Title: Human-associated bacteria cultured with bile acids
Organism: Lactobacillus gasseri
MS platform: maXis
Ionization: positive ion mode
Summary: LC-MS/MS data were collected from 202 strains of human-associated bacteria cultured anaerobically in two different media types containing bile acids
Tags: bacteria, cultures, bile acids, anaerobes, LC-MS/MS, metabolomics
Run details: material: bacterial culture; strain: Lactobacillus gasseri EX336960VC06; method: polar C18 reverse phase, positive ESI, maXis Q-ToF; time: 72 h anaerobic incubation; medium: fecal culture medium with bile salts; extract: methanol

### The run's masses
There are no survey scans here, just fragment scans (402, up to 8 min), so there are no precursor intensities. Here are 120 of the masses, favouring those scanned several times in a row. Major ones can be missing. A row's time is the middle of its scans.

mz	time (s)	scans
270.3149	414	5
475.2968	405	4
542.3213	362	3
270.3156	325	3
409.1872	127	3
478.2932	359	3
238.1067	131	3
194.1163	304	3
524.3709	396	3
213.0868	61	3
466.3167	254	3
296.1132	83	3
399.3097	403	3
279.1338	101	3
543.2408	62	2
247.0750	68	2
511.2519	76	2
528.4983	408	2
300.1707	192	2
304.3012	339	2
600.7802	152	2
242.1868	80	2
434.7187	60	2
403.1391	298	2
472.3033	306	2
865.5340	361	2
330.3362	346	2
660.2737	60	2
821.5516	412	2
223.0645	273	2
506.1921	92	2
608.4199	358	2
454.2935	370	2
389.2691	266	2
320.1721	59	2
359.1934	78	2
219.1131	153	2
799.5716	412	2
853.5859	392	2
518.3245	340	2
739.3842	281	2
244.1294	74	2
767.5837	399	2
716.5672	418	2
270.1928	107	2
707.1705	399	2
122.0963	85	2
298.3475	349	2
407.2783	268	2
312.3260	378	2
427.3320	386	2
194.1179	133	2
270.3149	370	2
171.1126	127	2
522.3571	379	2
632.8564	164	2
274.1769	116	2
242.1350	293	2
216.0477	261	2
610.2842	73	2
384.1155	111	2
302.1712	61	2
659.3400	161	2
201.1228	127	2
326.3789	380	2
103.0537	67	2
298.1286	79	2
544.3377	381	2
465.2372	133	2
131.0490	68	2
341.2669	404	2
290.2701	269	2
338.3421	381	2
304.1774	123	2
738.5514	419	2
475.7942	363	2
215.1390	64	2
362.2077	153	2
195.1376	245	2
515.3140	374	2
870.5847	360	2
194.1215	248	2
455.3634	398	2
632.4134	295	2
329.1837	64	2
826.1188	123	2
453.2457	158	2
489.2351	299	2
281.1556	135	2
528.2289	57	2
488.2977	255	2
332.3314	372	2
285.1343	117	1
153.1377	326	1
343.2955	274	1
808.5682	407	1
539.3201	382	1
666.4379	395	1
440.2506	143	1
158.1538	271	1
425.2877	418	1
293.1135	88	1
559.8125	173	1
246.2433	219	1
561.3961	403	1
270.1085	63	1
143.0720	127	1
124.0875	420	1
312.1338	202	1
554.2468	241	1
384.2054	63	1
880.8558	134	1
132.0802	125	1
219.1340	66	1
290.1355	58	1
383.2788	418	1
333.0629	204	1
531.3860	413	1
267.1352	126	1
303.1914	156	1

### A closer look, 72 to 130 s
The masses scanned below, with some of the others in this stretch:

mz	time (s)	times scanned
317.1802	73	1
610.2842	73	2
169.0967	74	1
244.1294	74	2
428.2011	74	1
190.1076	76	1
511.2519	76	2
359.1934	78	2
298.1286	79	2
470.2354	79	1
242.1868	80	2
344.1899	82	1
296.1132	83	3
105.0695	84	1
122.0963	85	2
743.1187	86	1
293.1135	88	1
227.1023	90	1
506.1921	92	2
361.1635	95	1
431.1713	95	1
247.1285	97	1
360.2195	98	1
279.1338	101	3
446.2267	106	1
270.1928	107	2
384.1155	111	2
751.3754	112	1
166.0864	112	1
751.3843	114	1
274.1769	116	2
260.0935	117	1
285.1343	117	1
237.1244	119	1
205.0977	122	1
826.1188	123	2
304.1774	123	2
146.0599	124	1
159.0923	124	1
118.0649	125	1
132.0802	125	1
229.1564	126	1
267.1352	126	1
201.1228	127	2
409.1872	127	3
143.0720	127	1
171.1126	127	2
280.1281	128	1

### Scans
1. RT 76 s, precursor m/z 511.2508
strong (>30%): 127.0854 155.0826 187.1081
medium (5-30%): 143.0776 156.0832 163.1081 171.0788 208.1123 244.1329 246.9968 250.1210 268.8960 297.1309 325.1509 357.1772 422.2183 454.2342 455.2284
[M+H]+ of C22H34N6O8; a weak lead is CC(NC(=O)C1CCCN1C(=O)CNC(=O)C1CC(O)CN1C(=O)C1CCCN1C(=O)CN)C(=O)O or something close to it. This scan alone may not settle the call. Confidence 0.50.
Peak formulas, by exact mass: 127.0854: C6H11N2O+ | 163.1081: C6H15N2O3+ | 171.0788: C10H9N3+• | 187.1081: C8H15N2O3+ | 208.1123: C15H14N+ | 244.1329: C15H18NO2+ | 250.1210: C17H16NO+ | 325.1509: C14H21N4O5+
Chance of each structure for C22H34N6O8 [M+H]+: CC(NC(=O)C1CCCN1C(=O)CNC(=O)C1CC(O)CN1C(=O)C1CCCN1C(=O)CN)C(=O)O: 0.28 | not listed: 0.72

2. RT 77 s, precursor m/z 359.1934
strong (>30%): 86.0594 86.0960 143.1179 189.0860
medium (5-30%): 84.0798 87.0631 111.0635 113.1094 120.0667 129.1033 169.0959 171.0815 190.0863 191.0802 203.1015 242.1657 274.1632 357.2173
Best ion formula, uncertain: C15H27N4O6+. This scan alone may not settle the call. Confidence 0.77.
Peak formulas, by exact mass: 84.0798: C5H10N+ | 86.0594: C4H8NO+ | 86.0960: C5H12N+ | 143.1179: C7H15N2O+ | 169.0959: C8H13N2O2+ | 189.0860: C7H13N2O4+ | 190.0863: C11H12NO2+ | 191.0802: C10H11N2O2+ | 203.1015: C8H15N2O4+ | 274.1632: C13H24NO5+ (loss of C2H3N3O)
Chance of each structure for C15H26N4O6 [M+H]+: CCC(C)C(NC(=O)CNC(=O)CNC(=O)C(C)NC(C)=O)C(=O)O (in silico): 0.08 | COC(=O)C(C)NC(=O)C(C)NC(=O)C(C)NC(=O)C(C)NC(C)=O: 0.03 | not listed: 0.89

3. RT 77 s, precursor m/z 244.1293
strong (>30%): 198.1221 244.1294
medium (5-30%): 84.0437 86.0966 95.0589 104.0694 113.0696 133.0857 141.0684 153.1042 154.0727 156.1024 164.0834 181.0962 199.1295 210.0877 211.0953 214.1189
Ion formula C10H18N3O4+; adduct and structure open. This scan alone may not settle the call.

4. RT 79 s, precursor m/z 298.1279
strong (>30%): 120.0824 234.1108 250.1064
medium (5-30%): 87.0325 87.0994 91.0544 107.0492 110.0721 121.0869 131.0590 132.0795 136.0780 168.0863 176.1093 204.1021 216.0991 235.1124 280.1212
Best ion formula, uncertain: C14H20NO6+. Confidence 0.73.
Peak formulas, by exact mass: 91.0544: C7H7+ | 107.0492: C7H7O+ | 132.0795: C9H10N+ | 168.0863: C5H14NO5+ | 204.1021: C12H14NO2+ (loss of C2H6O4) | 234.1108: C13H16NO3+ (loss of CH2O2 + H2O) | 250.1064: C13H16NO4+ (loss of CH4O2)

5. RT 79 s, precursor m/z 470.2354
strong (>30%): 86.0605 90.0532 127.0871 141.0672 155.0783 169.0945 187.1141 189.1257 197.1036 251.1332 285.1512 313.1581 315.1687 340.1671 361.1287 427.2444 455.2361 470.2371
By mass alone: 127.0871 C6H11N2O+, 86.0605 C4H8NO+.

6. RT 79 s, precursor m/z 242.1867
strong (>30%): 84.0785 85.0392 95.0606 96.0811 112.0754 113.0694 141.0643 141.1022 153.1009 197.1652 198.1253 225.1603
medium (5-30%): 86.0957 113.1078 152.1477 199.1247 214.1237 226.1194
Best ion formula, uncertain: C12H24N3O2+. Confidence 0.50.
Peak formulas, by exact mass: 85.0392: C3H5N2O+ | 86.0957: C5H12N+ | 95.0606: C5H7N2+ | 96.0811: C6H10N+ | 112.0754: C6H10NO+ | 113.1078: C6H13N2+ | 141.1022: C7H13N2O+ | 153.1009: C8H13N2O+ (loss of C4H11NO) | 197.1652: C11H21N2O+ (loss of CH3NO) | 225.1603: C12H21N2O2+ (loss of NH3)

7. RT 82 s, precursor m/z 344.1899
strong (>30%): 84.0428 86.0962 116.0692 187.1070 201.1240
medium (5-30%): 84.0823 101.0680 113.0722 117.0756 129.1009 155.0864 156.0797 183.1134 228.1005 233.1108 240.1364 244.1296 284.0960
Best ion formula, uncertain: C13H30NO9+. This spectrum alone may not be enough to confirm it. Some main peaks are unassigned, so the spectrum may be mixed.

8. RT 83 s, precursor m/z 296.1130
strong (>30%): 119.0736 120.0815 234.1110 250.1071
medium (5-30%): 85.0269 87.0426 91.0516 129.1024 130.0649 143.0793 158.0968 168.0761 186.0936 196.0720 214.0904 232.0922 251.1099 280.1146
Tentatively 2-[[(1R)-1-carboxy-2-phenylethyl]amino]pentanedioic acid, O=C(O)CCC(NC(Cc1ccccc1)C(=O)O)C(=O)O (C14H17NO6, [M+H]+). This scan alone may not settle the call. Confidence 0.59.
Peak formulas, by exact mass: 119.0736: C8H9N+• | 130.0649: C9H8N+ | 158.0968: C11H12N+ | 196.0720: C10H12O4+• | 234.1110: C13H16NO3+ (loss of CH2O3) | 250.1071: C13H16NO4+ (loss of CH2O2)
Chance of each structure for C14H17NO6 [M+H]+: 2-[[(1R)-1-carboxy-2-phenylethyl]amino]pentanedioic acid, O=C(O)CCC(NC(Cc1ccccc1)C(=O)O)C(=O)O: 0.59 | not listed: 0.41

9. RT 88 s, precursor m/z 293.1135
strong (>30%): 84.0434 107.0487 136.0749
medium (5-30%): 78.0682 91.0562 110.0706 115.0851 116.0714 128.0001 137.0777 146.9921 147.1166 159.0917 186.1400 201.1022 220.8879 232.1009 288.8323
C14H17N2O5+; most likely C14H16N2O5 as [M+H]+. No structure assigned.

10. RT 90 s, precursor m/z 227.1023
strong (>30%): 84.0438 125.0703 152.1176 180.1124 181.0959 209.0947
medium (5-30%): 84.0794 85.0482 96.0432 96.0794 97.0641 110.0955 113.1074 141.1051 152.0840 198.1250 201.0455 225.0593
Ion formula C10H15N2O4+; adduct and structure open.

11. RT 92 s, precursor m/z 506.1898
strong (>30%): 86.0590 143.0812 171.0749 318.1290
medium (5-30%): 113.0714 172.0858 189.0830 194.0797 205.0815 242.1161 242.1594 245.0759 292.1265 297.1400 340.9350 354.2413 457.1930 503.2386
By mass alone: 172.0858 C10H10N3+, 143.0812 C6H11N2O2+, 113.0714 C5H9N2O+, 86.0590 C4H8NO+.

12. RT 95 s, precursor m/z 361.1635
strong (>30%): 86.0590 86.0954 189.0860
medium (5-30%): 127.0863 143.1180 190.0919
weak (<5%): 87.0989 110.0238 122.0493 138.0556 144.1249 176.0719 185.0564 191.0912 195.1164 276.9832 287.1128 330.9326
By mass alone: 143.1180 C7H15N2O+, 86.0954 C5H12N+, 86.0590 C4H8NO+.

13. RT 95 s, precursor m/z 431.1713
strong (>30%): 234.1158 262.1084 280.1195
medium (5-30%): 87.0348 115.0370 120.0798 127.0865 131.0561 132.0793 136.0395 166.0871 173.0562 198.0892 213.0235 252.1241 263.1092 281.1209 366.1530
By mass alone: 127.0865 C6H11N2O+, 120.0798 C8H10N+.

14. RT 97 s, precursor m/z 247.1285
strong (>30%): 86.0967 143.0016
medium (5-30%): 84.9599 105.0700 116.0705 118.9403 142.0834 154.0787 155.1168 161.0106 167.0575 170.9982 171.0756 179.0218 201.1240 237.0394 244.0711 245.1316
Best ion formula, uncertain: C10H19N2O5+. Confidence 0.53.
Peak formulas, by exact mass: 86.0967: C5H12N+ | 105.0700: C8H9+ | 116.0705: C5H10NO2+ | 155.1168: C8H15N2O+ (loss of C2H4O4) | 171.0756: C7H11N2O3+ (loss of C3H8O2) | 201.1240: C9H17N2O3+ (loss of CH2O2)
Chance of each structure for C10H18N2O5 [M+H]+: Ile-Asp, CCC(C)C(N)C(=O)NC(CC(=O)O)C(=O)O: 0.13 | Leu-Asp, CC(C)CC(N)C(=O)NC(CC(=O)O)C(=O)O: 0.05 | not listed: 0.82

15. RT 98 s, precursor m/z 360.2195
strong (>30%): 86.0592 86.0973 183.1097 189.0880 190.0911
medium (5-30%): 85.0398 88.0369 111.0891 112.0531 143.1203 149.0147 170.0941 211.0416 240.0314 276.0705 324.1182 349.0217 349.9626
Best ion formula, uncertain: C21H30NO4+. This scan alone may not settle the call. Some main peaks are unassigned, so the spectrum may be mixed.

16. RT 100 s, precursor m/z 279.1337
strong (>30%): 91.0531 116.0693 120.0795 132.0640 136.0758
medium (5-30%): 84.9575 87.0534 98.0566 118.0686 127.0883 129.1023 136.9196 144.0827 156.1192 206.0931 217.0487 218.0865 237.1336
[M+H]+ of C14H18N2O4; a weak lead is tyrosyl-proline, NC(Cc1ccc(O)cc1)C(=O)N1CCCC1C(=O)O or something close to it.

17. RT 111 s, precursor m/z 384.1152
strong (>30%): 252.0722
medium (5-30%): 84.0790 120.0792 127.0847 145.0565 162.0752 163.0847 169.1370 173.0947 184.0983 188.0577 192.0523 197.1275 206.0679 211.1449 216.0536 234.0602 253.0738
[M+H]+ of C14H17N5O8, probably S-N6-succinyladenosine, O=C(O)CC(Nc1ncnc2c1ncn2C1OC(CO)C(O)C1O)C(=O)O. Confidence 0.87.
Peak formulas, by exact mass: 162.0752: C6H12NO4+ | 188.0577: C10H8N2O2+• | 192.0523: C9H8N2O3+• | 252.0722: C9H10N5O4+ from *n1cnc2c(NC(CC(=O)O)C(=O)O)ncnc21
Chance of each structure for C14H17N5O8 [M+H]+: S-N6-succinyladenosine, O=C(O)CC(Nc1ncnc2c1ncn2C1OC(CO)C(O)C1O)C(=O)O: 0.87 | not listed: 0.13

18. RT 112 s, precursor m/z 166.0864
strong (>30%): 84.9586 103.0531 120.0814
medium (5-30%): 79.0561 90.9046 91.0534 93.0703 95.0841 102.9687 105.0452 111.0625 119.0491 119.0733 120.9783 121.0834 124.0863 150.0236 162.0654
[M+H]+ of C9H11NO2, probably Phenylalanine, NC(Cc1ccccc1)C(=O)O. Confidence 0.85. Likely class: Carboxylic acids and derivatives. This scan alone may not settle the call.
Peak formulas, by exact mass: 91.0534: C7H7+ benzyl/tropylium | 93.0703: C7H9+ from *Cc1ccccc1 | 103.0531: C8H7+ (loss of CH5NO2) | 119.0491: C8H7O+ (loss of CH5NO) | 120.0814: C8H10N+ phenylalanine immonium
Chance of each structure for C9H11NO2 [M+H]+: Phenylalanine, NC(Cc1ccccc1)C(=O)O: 0.85 | not listed: 0.15

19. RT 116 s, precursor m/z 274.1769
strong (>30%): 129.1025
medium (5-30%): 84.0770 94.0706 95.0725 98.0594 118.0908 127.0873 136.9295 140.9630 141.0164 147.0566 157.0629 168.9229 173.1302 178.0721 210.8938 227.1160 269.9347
Best ion formula, uncertain: C12H24N3O4+. This scan alone may not settle the call.

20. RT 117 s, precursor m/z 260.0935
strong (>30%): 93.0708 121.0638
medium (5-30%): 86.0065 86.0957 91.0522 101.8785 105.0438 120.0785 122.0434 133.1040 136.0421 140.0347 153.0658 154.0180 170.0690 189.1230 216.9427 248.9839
Best ion formula, uncertain: C14H14NO4+. This scan alone may not settle the call.

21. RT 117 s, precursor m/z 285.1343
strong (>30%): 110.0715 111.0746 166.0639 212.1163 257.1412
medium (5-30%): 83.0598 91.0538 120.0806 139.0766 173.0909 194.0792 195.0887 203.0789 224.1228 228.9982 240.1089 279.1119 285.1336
Best ion formula, uncertain: C15H17N4O2+.

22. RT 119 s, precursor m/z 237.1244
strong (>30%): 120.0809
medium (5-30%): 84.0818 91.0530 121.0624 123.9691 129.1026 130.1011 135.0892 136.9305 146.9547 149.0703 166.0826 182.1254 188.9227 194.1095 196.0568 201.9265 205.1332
C12H17N2O3+; most likely C12H16N2O3 as [M+H]+. No structure assigned. This scan alone may not settle the call. Confidence 0.83.
Peak formulas, by exact mass: 91.0530: C7H7+ | 120.0809: C8H10N+ | 129.1026: C6H13N2O+ | 149.0703: C8H9N2O+ (loss of C4H8O2)
Chance of each structure for C12H16N2O3 [M+H]+: beta-Ala-Phe, NCCC(=O)NC(Cc1ccccc1)C(=O)O: 0.21 | Ala-phe, CC(N)C(=O)NC(Cc1ccccc1)C(=O)O: 0.18 | not listed: 0.61

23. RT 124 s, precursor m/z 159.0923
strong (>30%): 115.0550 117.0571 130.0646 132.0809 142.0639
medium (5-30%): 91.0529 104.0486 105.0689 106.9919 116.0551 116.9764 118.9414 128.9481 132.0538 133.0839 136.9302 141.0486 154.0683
C10H11N2+; most likely C10H10N2 as [M+H]+. No structure assigned. This scan alone may not settle the call. Confidence 0.88.
Peak formulas, by exact mass: 104.0486: C7H6N+ (loss of C3H5N) | 105.0689: C8H9+ (loss of C2H2N2) | 117.0571: C8H7N+• | 130.0646: C9H8N+ (loss of CH3N) | 132.0809: C9H10N+ (loss of HCN) | 142.0639: C10H8N+ (loss of NH3)
Chance of each structure for C10H10N2 [M+H]+: 1,2,3,4-tetrahydropyrrolo[2,3-b]indole, c1ccc2c3c([nH]c2c1)NCC3: 0.35 | 3-(aziridin-2-yl)-1H-indole, c1ccc2c(C3CN3)c[nH]c2c1: 0.13 | 2-(1H-indol-3-yl)ethanimine, N=CCc1c[nH]c2ccccc12: 0.07 | not listed: 0.45

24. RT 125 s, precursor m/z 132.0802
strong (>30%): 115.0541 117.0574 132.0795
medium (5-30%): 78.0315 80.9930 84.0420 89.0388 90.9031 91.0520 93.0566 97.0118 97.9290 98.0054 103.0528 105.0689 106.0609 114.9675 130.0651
Ion formula C9H10N+; adduct and structure open. This scan alone may not settle the call. Confidence 0.98.
Peak formulas, by exact mass: 89.0388: C7H5+ (loss of C2H5N) | 105.0689: C8H9+ (loss of HCN) | 115.0541: C9H7+ (loss of NH3) | 117.0574: C8H7N+• | 132.0795: C9H10N+ precursor

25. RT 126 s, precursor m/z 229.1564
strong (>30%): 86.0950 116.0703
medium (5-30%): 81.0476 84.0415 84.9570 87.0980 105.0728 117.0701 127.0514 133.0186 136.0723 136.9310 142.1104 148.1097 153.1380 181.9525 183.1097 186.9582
Unassigned.

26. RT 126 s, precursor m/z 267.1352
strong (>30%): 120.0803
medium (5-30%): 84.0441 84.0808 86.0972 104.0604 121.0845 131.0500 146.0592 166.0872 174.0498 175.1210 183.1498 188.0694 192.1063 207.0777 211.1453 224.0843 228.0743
C13H19N2O4+; most likely C13H18N2O4 as [M+H]+. No structure assigned. This scan alone may not settle the call. Confidence 0.80.
Peak formulas, by exact mass: 84.0441: C4H6NO+ | 84.0808: C5H10N+ | 86.0972: C5H12N+ | 120.0803: C8H10N+ | 146.0592: C9H8NO+ | 183.1498: C10H19N2O+ (loss of C3O3) | 188.0694: C11H10NO2+

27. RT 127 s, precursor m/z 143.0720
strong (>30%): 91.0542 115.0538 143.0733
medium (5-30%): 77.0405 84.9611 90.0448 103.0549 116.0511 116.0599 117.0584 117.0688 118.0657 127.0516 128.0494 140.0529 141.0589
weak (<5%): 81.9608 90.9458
By mass alone: 128.0494 C9H6N+, 115.0538 C9H7+, 103.0549 C8H7+, 91.0542 C7H7+.

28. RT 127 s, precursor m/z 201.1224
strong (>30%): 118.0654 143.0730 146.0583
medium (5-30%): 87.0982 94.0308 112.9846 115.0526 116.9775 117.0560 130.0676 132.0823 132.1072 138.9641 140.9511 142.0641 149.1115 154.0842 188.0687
Best ion formula, uncertain: C9H17N2O3+. This scan alone may not settle the call. Some main peaks are unassigned, so the spectrum may be mixed.

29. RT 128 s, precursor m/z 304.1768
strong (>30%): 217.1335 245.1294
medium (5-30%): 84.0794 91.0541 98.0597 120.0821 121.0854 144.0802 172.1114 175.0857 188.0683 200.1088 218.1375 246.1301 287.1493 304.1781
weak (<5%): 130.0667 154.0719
Ion formula C15H22N5O2+; adduct and structure open.

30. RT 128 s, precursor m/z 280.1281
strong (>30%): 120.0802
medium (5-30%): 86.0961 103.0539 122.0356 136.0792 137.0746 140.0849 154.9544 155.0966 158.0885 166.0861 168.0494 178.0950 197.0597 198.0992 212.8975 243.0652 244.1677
C13H18N3O4+; most likely C13H17N3O4 as [M+H]+. No structure assigned. This scan alone may not settle the call. Confidence 0.81.
Peak formulas, by exact mass: 86.0961: C5H12N+ | 103.0539: C8H7+ | 120.0802: C8H10N+ | 166.0861: C9H12NO2+ | 198.0992: C9H14N2O3+•
Chance of each structure for C13H17N3O4 [M+H]+: Gly-Gly-Phe, NCC(=O)NCC(=O)NC(Cc1ccccc1)C(=O)O: 0.13 | NNC(=O)CCC(=O)NC(Cc1ccccc1)C(=O)O (in silico): 0.03 | not listed: 0.84

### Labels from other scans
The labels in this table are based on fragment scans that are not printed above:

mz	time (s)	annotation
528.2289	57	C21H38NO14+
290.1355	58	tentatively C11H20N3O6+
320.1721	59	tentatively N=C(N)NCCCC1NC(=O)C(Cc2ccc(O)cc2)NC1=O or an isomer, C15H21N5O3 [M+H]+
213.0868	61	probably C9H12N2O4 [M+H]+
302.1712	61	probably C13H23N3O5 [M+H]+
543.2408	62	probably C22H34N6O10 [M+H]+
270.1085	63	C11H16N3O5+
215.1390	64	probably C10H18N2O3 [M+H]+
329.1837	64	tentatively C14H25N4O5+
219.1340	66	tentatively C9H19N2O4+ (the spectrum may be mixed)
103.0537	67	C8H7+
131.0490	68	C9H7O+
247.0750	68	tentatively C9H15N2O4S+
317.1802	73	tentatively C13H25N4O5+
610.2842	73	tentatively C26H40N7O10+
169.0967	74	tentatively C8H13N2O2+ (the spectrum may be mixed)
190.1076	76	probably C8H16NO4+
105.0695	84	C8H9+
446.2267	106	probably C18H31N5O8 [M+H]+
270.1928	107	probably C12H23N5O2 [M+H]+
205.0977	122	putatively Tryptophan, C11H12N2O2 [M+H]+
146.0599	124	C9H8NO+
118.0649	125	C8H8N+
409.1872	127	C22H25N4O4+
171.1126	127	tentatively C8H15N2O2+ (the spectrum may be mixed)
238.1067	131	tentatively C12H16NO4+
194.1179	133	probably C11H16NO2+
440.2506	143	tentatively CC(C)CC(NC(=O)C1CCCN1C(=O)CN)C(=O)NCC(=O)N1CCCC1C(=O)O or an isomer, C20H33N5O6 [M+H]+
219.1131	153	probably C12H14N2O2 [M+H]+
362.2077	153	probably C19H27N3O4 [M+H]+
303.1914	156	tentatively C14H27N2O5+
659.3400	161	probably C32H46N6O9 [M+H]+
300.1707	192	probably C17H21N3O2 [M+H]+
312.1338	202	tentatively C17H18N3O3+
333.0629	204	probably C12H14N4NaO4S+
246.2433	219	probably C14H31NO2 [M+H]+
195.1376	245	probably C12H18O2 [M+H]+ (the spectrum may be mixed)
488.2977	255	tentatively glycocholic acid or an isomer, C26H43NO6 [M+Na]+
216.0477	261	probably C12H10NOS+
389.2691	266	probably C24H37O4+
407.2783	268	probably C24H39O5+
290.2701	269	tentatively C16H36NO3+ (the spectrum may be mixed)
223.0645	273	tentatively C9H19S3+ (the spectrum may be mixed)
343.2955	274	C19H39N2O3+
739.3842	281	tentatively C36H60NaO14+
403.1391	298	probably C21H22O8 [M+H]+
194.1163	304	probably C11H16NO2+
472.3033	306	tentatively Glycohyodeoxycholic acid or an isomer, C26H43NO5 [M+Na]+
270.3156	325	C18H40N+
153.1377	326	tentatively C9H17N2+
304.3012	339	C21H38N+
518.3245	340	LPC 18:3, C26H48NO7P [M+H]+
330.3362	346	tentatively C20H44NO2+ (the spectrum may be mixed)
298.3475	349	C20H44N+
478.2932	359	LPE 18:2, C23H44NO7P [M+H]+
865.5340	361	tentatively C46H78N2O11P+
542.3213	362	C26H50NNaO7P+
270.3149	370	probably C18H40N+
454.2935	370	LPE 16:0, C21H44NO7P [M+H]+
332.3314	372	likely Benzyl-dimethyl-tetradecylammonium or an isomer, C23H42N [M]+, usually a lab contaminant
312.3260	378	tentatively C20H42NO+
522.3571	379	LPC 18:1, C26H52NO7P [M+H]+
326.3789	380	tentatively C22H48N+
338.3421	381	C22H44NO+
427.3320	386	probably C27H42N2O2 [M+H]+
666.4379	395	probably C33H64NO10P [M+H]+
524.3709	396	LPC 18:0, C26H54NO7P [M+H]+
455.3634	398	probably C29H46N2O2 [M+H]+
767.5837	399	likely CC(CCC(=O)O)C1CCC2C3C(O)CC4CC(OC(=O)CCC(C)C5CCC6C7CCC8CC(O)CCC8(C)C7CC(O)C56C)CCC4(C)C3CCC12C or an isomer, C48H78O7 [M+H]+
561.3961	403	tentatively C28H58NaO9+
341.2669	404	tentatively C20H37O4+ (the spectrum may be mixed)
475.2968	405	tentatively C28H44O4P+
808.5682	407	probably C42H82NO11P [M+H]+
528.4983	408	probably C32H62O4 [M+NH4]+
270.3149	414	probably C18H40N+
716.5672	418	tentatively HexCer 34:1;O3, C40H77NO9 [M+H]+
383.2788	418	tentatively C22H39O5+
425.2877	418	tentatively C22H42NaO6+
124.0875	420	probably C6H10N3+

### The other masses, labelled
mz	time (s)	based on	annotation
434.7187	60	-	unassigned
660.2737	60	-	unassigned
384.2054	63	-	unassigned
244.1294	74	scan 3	probably C10H18N3O4+
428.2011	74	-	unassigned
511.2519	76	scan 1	tentatively CC(NC(=O)C1CCCN1C(=O)CNC(=O)C1CC(O)CN1C(=O)C1CCCN1C(=O)CN)C(=O)O or an isomer, C22H34N6O8 [M+H]+
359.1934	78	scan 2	tentatively C15H27N4O6+
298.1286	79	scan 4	tentatively C14H20NO6+
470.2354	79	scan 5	unassigned
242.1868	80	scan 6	tentatively C12H24N3O2+
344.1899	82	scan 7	tentatively C13H30NO9+ (the spectrum may be mixed)
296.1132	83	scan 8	tentatively 2-[[(1R)-1-carboxy-2-phenylethyl]amino]pentanedioic acid, C14H17NO6 [M+H]+
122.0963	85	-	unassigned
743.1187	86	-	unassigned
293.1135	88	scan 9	probably C14H16N2O5 [M+H]+
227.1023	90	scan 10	probably C10H15N2O4+
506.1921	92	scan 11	unassigned
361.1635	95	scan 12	unassigned
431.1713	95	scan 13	unassigned
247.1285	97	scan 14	tentatively C10H19N2O5+
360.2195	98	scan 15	tentatively C21H30NO4+ (the spectrum may be mixed)
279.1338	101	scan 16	tentatively tyrosyl-proline or an isomer, C14H18N2O4 [M+H]+
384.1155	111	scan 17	likely S-N6-succinyladenosine, C14H17N5O8 [M+H]+
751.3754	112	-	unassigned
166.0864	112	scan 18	likely Phenylalanine, C9H11NO2 [M+H]+
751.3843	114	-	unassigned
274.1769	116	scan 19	tentatively C12H24N3O4+
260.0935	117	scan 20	tentatively C14H14NO4+
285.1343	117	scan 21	tentatively C15H17N4O2+
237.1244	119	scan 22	probably C12H16N2O3 [M+H]+
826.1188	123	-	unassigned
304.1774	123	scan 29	probably C15H22N5O2+
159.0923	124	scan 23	probably C10H10N2 [M+H]+
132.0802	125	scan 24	probably C9H10N+
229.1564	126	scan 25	unassigned
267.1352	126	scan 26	probably C13H18N2O4 [M+H]+
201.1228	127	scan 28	tentatively C9H17N2O3+ (the spectrum may be mixed)
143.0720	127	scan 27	unassigned
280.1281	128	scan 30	probably C13H17N3O4 [M+H]+
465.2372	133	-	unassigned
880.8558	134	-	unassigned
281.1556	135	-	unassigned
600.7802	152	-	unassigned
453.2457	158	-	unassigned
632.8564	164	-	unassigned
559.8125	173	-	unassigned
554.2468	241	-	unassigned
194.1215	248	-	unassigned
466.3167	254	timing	probably [M+H]+ of the molecule that gives 488.2977 (tentatively glycocholic acid or an isomer)
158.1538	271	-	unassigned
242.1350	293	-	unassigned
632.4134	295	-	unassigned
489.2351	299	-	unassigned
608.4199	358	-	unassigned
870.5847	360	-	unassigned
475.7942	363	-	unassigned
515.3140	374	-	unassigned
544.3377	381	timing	probably [M+Na]+ of the molecule that gives 522.3571 (LPC 18:1)
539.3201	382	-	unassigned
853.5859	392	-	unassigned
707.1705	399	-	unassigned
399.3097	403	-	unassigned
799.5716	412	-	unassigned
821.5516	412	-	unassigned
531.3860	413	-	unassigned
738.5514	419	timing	probably [M+Na]+ of the molecule that gives 716.5672 (tentatively HexCer 34:1;O3)

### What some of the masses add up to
- At 255 s, 2 masses probably come from one molecule, tentatively glycocholic acid or an isomer (C26H43NO6): 488.2977 [M+Na]+ and 466.3167 [M+H]+.
- At 379 s, 2 masses probably come from one molecule, LPC 18:1 (C26H52NO7P): 522.3571 [M+H]+ and 544.3377 [M+Na]+.
- At 418 s, 2 masses probably come from one molecule, tentatively HexCer 34:1;O3 (C40H77NO9): 716.5672 [M+H]+ and 738.5514 [M+Na]+.